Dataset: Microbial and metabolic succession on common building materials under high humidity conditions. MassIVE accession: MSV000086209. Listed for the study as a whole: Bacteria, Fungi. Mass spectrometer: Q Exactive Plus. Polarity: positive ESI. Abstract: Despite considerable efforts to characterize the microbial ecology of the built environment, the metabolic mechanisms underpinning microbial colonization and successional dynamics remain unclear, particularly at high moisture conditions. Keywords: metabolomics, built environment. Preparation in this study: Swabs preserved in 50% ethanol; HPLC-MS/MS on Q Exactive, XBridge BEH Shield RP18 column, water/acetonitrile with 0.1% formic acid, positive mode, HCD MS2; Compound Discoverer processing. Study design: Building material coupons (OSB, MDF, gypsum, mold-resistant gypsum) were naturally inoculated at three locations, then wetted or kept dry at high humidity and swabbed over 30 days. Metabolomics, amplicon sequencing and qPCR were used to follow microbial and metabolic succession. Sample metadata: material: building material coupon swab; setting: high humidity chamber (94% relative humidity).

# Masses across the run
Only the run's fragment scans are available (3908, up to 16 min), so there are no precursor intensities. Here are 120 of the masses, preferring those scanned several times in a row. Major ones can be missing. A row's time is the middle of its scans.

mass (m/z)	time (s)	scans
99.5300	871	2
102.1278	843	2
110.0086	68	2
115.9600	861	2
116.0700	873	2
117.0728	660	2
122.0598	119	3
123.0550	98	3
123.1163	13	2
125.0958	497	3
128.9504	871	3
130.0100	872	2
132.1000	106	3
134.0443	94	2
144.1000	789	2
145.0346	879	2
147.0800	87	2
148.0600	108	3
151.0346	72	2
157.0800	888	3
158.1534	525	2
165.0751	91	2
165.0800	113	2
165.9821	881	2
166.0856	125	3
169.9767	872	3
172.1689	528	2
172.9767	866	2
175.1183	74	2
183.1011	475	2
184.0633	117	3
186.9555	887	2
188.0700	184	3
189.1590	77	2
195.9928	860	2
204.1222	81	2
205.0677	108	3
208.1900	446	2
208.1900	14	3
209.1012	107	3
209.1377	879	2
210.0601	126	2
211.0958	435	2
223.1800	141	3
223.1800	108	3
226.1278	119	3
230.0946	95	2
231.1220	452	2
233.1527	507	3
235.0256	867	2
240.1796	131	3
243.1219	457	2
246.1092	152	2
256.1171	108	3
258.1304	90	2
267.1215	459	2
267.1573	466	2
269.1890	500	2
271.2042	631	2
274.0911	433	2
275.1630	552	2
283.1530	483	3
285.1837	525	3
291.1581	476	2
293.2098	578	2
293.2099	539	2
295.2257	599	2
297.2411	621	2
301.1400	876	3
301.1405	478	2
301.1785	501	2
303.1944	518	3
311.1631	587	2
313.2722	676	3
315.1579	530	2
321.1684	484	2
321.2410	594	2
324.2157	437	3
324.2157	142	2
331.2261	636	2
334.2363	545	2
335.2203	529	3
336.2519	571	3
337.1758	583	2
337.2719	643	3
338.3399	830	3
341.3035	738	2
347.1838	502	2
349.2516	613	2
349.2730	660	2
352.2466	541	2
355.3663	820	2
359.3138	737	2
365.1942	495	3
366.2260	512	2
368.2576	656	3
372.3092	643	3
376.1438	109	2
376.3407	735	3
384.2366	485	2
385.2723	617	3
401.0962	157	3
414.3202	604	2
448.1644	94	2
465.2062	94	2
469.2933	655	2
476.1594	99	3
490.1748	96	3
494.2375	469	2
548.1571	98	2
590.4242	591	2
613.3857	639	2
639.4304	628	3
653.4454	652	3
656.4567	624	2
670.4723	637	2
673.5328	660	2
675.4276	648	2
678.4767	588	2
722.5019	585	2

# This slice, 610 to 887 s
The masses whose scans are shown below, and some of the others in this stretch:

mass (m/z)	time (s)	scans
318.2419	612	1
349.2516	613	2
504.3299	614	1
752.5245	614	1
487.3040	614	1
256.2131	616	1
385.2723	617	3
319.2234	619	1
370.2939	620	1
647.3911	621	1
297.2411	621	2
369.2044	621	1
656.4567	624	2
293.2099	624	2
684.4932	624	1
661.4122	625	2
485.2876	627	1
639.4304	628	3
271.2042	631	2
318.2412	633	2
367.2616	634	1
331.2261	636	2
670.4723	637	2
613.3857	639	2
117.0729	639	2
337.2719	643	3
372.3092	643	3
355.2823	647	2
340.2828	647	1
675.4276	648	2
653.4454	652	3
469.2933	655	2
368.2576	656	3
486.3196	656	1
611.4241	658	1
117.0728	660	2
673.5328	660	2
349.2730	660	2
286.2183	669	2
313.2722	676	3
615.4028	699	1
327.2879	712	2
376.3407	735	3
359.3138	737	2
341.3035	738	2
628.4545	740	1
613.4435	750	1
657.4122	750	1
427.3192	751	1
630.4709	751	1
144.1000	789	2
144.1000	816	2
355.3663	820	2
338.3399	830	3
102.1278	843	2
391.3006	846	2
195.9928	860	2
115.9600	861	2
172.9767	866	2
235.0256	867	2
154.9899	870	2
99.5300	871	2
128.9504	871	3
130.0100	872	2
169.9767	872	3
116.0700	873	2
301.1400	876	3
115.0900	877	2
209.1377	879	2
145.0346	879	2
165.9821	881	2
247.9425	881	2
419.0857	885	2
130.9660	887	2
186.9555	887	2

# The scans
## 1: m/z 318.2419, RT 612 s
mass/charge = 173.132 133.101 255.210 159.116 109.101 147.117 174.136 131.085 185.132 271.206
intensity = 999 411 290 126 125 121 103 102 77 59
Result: Tentatively dehydroabietic acid, CC(C)c1ccc2c(c1)CCC1C(C)(C(=O)O)CCCC21C or a related isomer (C20H28O2, [M+NH4]+). Class: Prenol lipids.
Peak assignments:
m/z 271.206 C19H27O+ (CH5NO lost)
m/z 255.210 C19H27+ (CH5NO2 lost)
m/z 185.132 C14H17+
m/z 173.132 C13H17+
m/z 159.116 C12H15+
m/z 147.117 C11H15+
m/z 133.101 C10H13+
m/z 131.085 C10H11+
m/z 109.101 C8H13+
Structure candidates for C20H28O2 [M+NH4]+, most likely first:
dehydroabietic acid, CC(C)c1ccc2c(c1)CCC1C(C)(C(=O)O)CCCC21C (33%)
CC(C)c1ccc2c(c1)CCC1C(C)(OC=O)CCCC21C (11%)
CC(C)c1ccc2c(c1)CCC1C2(C)CCC(O)C1(C)C=O (3%)
other (53%)

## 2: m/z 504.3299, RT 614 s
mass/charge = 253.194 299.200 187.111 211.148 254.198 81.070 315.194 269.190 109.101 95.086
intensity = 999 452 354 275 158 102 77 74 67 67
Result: Best ion formula, uncertain: C29H46NO6+.
Peak assignments:
m/z 315.194 C20H27O3+
m/z 299.200 C20H27O2+
m/z 269.190 C19H25O+
m/z 253.194 C19H25+
m/z 211.148 C16H19+
m/z 187.111 C13H15O+
m/z 109.101 C8H13+
m/z 95.086 C7H11+
m/z 81.070 C6H9+

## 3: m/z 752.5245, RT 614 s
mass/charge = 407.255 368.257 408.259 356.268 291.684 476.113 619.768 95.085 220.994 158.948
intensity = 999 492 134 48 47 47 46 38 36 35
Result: Tentative formulas, best first: C40H75NNaO10+, score 0.21. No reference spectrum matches.

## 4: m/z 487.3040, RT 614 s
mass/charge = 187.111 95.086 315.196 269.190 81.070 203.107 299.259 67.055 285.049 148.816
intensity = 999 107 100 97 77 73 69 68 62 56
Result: Best ion formula, uncertain: C29H43O6+.
Peak assignments:
m/z 315.196 C20H27O3+
m/z 299.259 C18H35O3+
m/z 269.190 C19H25O+
m/z 203.107 C13H15O2+
m/z 187.111 C13H15O+
m/z 95.086 C7H11+
m/z 81.070 C6H9+
m/z 67.055 C5H7+

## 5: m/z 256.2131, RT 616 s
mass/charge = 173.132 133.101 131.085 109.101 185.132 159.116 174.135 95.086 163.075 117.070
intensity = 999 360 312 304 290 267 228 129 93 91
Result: Formula: undetermined. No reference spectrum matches.

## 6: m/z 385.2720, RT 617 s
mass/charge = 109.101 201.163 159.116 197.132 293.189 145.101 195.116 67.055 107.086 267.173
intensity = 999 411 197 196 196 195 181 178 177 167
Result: The ion is C25H37O3+. Class: Prenol lipids.
Peak assignments:
m/z 267.173 C19H23O+
m/z 201.163 C15H21+
m/z 197.132 C15H17+
m/z 195.116 C15H15+
m/z 159.116 C12H15+
m/z 145.101 C11H13+
m/z 109.101 C8H13+
m/z 107.086 C8H11+
m/z 67.055 C5H7+

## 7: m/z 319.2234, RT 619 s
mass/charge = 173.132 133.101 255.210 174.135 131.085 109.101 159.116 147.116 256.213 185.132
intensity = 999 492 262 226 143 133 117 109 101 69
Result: The ion is C18H32NaO3+. This ion alone may not settle the call.
Peak assignments:
m/z 173.132 C13H17+
m/z 159.116 C12H15+
m/z 147.116 C11H15+
m/z 133.101 C10H13+
m/z 131.085 C10H11+
m/z 109.101 C8H13+

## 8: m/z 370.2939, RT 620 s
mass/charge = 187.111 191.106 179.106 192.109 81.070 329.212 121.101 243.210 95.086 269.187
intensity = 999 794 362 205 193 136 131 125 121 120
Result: Best ion formula, uncertain: C21H40NO4+.
Peak assignments:
m/z 243.210 C18H27+
m/z 191.106 C12H15O2+
m/z 187.111 C13H15O+
m/z 179.106 C11H15O2+
m/z 121.101 C9H13+
m/z 95.086 C7H11+
m/z 81.070 C6H9+

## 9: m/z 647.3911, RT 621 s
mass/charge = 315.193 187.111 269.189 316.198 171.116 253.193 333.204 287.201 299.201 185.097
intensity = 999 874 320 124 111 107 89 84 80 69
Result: Small ions: 171.116 C13H15+. Formula: undetermined. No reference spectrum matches.

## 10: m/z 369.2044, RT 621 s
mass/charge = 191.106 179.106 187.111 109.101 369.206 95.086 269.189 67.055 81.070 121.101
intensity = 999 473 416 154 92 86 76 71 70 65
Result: Best ion formula, uncertain: C23H29O4+.
Peak assignments:
m/z 369.206 C23H29O4+ precursor
m/z 269.189 C19H25O+
m/z 191.106 C12H15O2+
m/z 187.111 C13H15O+
m/z 179.106 C11H15O2+
m/z 121.101 C9H13+
m/z 109.101 C8H13+
m/z 95.086 C7H11+
m/z 81.070 C6H9+
m/z 67.055 C5H7+

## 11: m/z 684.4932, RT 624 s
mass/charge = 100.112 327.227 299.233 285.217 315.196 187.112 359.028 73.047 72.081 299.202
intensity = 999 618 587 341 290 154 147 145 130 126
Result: The ion is C35H66N5O8+.
Peak assignments:
m/z 327.227 C17H31N2O4+
m/z 315.196 C20H27O3+
m/z 299.233 C16H31N2O3+
m/z 299.202 C20H27O2+
m/z 285.217 C15H29N2O3+
m/z 187.112 C13H15O+
m/z 100.112 C6H14N+
m/z 72.081 C4H10N+

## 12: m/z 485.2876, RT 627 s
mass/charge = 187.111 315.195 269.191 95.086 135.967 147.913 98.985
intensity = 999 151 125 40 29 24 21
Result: Tentative formulas, best first: C29H41O6+, score 0.87. The first would be C29H40O6 as [M+H]+. Assuming C29H41O6+: assigned ions: 315.195 C20H27O3+, 269.191 C19H25O+, 187.111 C13H15O+. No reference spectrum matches.

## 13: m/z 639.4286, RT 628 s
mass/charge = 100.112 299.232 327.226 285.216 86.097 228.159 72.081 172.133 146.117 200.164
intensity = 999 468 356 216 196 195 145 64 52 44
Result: Ion C33H59N4O8+, likely [M+H]+ of C33H58N4O8; structure open. Class: Peptidomimetics.
Peak assignments:
m/z 327.226 C17H31N2O4+
m/z 299.232 C16H31N2O3+
m/z 285.216 C15H29N2O3+
m/z 228.159 C12H22NO3+
m/z 200.164 C11H22NO2+
m/z 172.133 C9H18NO2+
m/z 146.117 C7H16NO2+
m/z 100.112 C6H14N+
m/z 86.097 C5H12N+
m/z 72.081 C4H10N+

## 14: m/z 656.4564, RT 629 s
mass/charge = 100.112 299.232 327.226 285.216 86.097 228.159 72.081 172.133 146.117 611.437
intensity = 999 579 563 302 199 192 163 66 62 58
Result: Elutes with scan 13, and the two masses fit one molecule, C33H58N4O8, as [M+H]+ there and [M+NH4]+ here. So this ion is probably C33H62N5O8+.
Peak assignments:
m/z 611.437 C32H59N4O7+ (CH3NO lost)
m/z 327.226 C17H31N2O4+
m/z 299.232 C16H31N2O3+
m/z 285.216 C15H29N2O3+
m/z 228.159 C12H22NO3+
m/z 172.133 C9H18NO2+
m/z 146.117 C7H16NO2+
m/z 100.112 C6H14N+
m/z 86.097 C5H12N+
m/z 72.081 C4H10N+
Structure candidates for C33H58N4O8 [M+NH4]+, most likely first:
CC(C)CC1NC(=O)C(C(C)C)NC(=O)CC(C)COC(=O)C(CC(C)C)N(C)C(=O)C(C(C)C)NC(=O)C(C(C)C)OC1=O (16%)
Sporidesmolide-I, CC(C)CC1N=C(O)C(C(C)C)N=C(O)C(C(C)C)OC(=O)C(CC(C)C)N(C)C(=O)C(C(C)C)N=C(O)C(C(C)C)OC1=O (7%)
other (77%)

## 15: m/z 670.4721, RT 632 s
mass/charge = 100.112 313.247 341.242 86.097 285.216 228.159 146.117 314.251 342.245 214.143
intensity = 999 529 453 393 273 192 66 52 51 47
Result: Ion C34H64N5O8+, likely [M+NH4]+ of C34H60N4O8; structure open. Class: Peptidomimetics.
Peak assignments:
m/z 313.247 C17H33N2O3+
m/z 285.216 C15H29N2O3+
m/z 228.159 C12H22NO3+
m/z 214.143 C11H20NO3+
m/z 146.117 C7H16NO2+
m/z 100.112 C6H14N+
m/z 86.097 C5H12N+
Structure candidates for C34H60N4O8 [M+NH4]+, most likely first:
Sporidesmolide II, CCC(C)C1N=C(O)C(C(C)C)OC(=O)C(CC(C)C)N(C)C(=O)C(C(C)C)N=C(O)C(C(C)C)OC(=O)C(CC(C)C)N=C1O (26%)
other (74%)

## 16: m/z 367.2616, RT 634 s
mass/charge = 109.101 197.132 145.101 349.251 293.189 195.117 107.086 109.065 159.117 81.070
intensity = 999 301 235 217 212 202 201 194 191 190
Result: The ion is C25H35O2+. Class: Prenol lipids.
Peak assignments:
m/z 349.251 C25H33O+ (H2O lost)
m/z 293.189 C21H25O+ (C4H10O lost)
m/z 197.132 C15H17+
m/z 195.117 C15H15+
m/z 159.117 C12H15+
m/z 145.101 C11H13+
m/z 109.101 C8H13+
m/z 109.065 C7H9O+
m/z 107.086 C8H11+
m/z 81.070 C6H9+

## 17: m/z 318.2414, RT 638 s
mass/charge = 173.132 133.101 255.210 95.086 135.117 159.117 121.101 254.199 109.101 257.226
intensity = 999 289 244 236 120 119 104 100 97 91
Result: Ion C20H32NO2+, likely [M+NH4]+ of C20H28O2; structure open.
Peak assignments:
m/z 257.226 C19H29+ (CH3NO2 lost)
m/z 255.210 C19H27+ (CH5NO2 lost)
m/z 173.132 C13H17+
m/z 159.117 C12H15+
m/z 135.117 C10H15+
m/z 133.101 C10H13+
m/z 121.101 C9H13+
m/z 109.101 C8H13+
m/z 95.086 C7H11+

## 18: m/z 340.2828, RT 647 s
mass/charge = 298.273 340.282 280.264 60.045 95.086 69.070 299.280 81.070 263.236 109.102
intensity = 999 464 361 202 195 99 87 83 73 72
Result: The ion is C20H38NO3+.
Peak assignments:
m/z 340.282 C20H38NO3+ precursor
m/z 298.273 C18H36NO2+ (C2H2O lost)
m/z 280.264 C18H34NO+ (C2H4O2 lost)
m/z 263.236 C18H31O+ (C2H7NO2 lost)
m/z 109.102 C8H13+
m/z 95.086 C7H11+
m/z 81.070 C6H9+
m/z 69.070 C5H9+
m/z 60.045 C2H6NO+

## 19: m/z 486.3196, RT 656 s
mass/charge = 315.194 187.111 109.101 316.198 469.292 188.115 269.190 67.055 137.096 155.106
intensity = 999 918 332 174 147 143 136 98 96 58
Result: Ion C29H44NO5+, likely [M+NH4]+ of C29H40O5; structure open.
Peak assignments:
m/z 469.292 C29H41O5+ (NH3 lost)
m/z 315.194 C20H27O3+
m/z 269.190 C19H25O+
m/z 187.111 C13H15O+
m/z 155.106 C9H15O2+
m/z 137.096 C9H13O+
m/z 109.101 C8H13+
m/z 67.055 C5H7+

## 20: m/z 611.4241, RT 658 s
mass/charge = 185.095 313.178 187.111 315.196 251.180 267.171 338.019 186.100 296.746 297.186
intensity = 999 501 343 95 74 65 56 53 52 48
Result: Tentative formulas, best first: C33H59N2O8+, score 0.35. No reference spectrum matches.

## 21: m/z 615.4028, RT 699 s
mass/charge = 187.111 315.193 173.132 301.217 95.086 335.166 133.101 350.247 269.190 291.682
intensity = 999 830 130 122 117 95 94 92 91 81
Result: Small ions: 173.132 C13H17+, 133.101 C10H13+, 95.086 C7H11+. Formula: undetermined. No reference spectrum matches.

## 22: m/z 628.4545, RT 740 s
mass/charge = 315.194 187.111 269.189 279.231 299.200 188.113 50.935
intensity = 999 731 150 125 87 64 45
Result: Tentative formulas, best first: C38H62NO6+, score 0.79. Assuming C38H62NO6+: fragment formulas: 315.194 C20H27O3+, 299.200 C20H27O2+, 279.231 C18H31O2+, 269.189 C19H25O+, 187.111 C13H15O+. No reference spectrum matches.

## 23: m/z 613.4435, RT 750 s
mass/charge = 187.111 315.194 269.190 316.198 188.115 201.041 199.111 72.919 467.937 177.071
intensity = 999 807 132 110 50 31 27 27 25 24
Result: The ion is C38H61O6+.
Peak assignments:
m/z 315.194 C20H27O3+
m/z 269.190 C19H25O+
m/z 187.111 C13H15O+

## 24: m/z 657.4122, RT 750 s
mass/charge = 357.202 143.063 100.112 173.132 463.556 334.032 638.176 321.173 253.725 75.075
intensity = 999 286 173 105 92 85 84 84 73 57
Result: Small ions: 173.132 C13H17+, 100.112 C6H14N+. Formula: undetermined. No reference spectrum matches.

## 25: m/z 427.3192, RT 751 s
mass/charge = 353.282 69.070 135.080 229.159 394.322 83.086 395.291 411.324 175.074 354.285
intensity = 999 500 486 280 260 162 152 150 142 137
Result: Best ion formula, uncertain: C28H43O3+.
Peak assignments:
m/z 353.282 C25H37O+ (C3H6O2 lost)
m/z 229.159 C16H21O+
m/z 175.074 C11H11O2+
m/z 135.080 C9H11O+
m/z 83.086 C6H11+
m/z 69.070 C5H9+

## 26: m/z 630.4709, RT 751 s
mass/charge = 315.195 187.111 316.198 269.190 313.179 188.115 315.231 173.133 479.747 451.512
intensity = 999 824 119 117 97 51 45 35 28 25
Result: Ion C38H64NO6+, likely [M+NH4]+ of C38H60O6; structure open. Class: Prenol lipids.
Peak assignments:
m/z 315.231 C21H31O2+
m/z 315.195 C20H27O3+
m/z 313.179 C20H25O3+
m/z 269.190 C19H25O+
m/z 187.111 C13H15O+

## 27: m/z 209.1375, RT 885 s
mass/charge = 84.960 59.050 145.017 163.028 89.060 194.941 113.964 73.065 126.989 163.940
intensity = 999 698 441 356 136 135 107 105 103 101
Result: The ion is C9H21O5+. Some main peaks are unassigned, so the spectrum may be mixed.

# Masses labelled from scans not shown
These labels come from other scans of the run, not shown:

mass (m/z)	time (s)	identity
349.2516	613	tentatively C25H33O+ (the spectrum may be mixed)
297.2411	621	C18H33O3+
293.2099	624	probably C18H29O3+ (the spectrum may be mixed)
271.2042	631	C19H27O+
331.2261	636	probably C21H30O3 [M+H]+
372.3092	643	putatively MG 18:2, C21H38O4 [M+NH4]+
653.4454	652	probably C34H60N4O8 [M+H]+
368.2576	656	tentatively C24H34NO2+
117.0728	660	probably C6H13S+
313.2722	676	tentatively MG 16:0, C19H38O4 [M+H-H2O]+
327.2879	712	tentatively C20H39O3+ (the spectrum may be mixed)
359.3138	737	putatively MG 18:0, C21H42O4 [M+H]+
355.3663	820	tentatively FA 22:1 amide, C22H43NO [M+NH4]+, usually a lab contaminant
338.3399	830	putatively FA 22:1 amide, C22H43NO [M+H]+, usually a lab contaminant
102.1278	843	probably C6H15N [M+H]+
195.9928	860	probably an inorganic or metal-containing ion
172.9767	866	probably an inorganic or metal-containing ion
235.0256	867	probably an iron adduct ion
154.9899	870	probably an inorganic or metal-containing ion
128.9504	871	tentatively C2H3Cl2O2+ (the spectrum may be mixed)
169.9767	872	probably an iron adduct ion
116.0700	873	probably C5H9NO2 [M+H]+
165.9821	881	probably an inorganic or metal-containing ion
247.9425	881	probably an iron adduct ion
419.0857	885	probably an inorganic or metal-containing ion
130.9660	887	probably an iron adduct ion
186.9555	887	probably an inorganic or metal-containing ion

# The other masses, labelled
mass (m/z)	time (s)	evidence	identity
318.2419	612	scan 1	tentatively dehydroabietic acid or an isomer, C20H28O2 [M+NH4]+
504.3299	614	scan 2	tentatively C29H46NO6+
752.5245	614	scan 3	not assigned
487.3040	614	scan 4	tentatively C29H43O6+
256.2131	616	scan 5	not assigned
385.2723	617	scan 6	C25H37O3+
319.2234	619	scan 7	probably C18H32NaO3+
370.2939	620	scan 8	tentatively C21H40NO4+, in a PEG-type series, so probably a contaminant
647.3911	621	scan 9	not assigned
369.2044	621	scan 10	tentatively C23H29O4+
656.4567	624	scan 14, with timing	probably [M+NH4]+ of the molecule that gives 639.4304 (C33H58N4O8)
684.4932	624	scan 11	C35H66N5O8+
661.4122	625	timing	probably [M+Na]+ of the molecule that gives 639.4304 (C33H58N4O8)
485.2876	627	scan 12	not assigned
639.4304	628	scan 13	probably C33H58N4O8 [M+H]+
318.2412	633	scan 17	probably C20H28O2 [M+NH4]+
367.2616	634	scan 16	C25H35O2+
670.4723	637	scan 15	probably C34H60N4O8 [M+NH4]+
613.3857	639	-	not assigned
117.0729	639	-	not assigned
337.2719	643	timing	probably [M+H-H2O]+ of the molecule that gives 372.3092 (putatively MG 18:2)
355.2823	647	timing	probably [M+H]+ of the molecule that gives 372.3092 (putatively MG 18:2)
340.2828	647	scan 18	C20H38NO3+
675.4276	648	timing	probably [M+Na]+ of the molecule that gives 653.4454 (C34H60N4O8)
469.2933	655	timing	probably [M+H]+ of the molecule that gives 486.3196 (C29H40O5)
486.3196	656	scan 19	probably C29H40O5 [M+NH4]+
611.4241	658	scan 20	not assigned
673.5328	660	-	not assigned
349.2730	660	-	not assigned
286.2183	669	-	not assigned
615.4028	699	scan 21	not assigned
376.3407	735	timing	probably [M+NH4]+ of the molecule that gives 359.3138 (putatively MG 18:0)
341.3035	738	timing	probably [M+H-H2O]+ of the molecule that gives 359.3138 (putatively MG 18:0)
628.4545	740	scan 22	not assigned
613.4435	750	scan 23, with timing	probably [M+H]+ of the molecule that gives 630.4709 (C38H60O6)
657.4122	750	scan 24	not assigned
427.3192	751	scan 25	tentatively C28H43O3+
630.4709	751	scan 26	probably C38H60O6 [M+NH4]+
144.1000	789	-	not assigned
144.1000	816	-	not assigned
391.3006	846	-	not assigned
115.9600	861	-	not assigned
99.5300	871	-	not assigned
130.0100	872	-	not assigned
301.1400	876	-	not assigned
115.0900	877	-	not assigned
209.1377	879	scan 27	probably C9H21O5+ (the spectrum may be mixed)
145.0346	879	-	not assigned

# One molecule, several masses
- At 628 s, 3 masses probably come from one molecule, C33H58N4O8: 639.4304 [M+H]+, 661.4122 [M+Na]+ and 656.4567 [M+NH4]+.
- At 643 s, 3 masses probably come from one molecule, putatively MG 18:2 (C21H38O4): 372.3092 [M+NH4]+, 355.2823 [M+H]+ and 337.2719 [M+H-H2O]+.
- At 652 s, 2 masses probably come from one molecule, C34H60N4O8: 653.4454 [M+H]+ and 675.4276 [M+Na]+.
- At 656 s, 2 masses probably come from one molecule, C29H40O5: 486.3196 [M+NH4]+ and 469.2933 [M+H]+.
- At 737 s, 3 masses probably come from one molecule, putatively MG 18:0 (C21H42O4): 359.3138 [M+H]+, 376.3407 [M+NH4]+ and 341.3035 [M+H-H2O]+.
- At 751 s, 2 masses probably come from one molecule, C38H60O6: 630.4709 [M+NH4]+ and 613.4435 [M+H]+.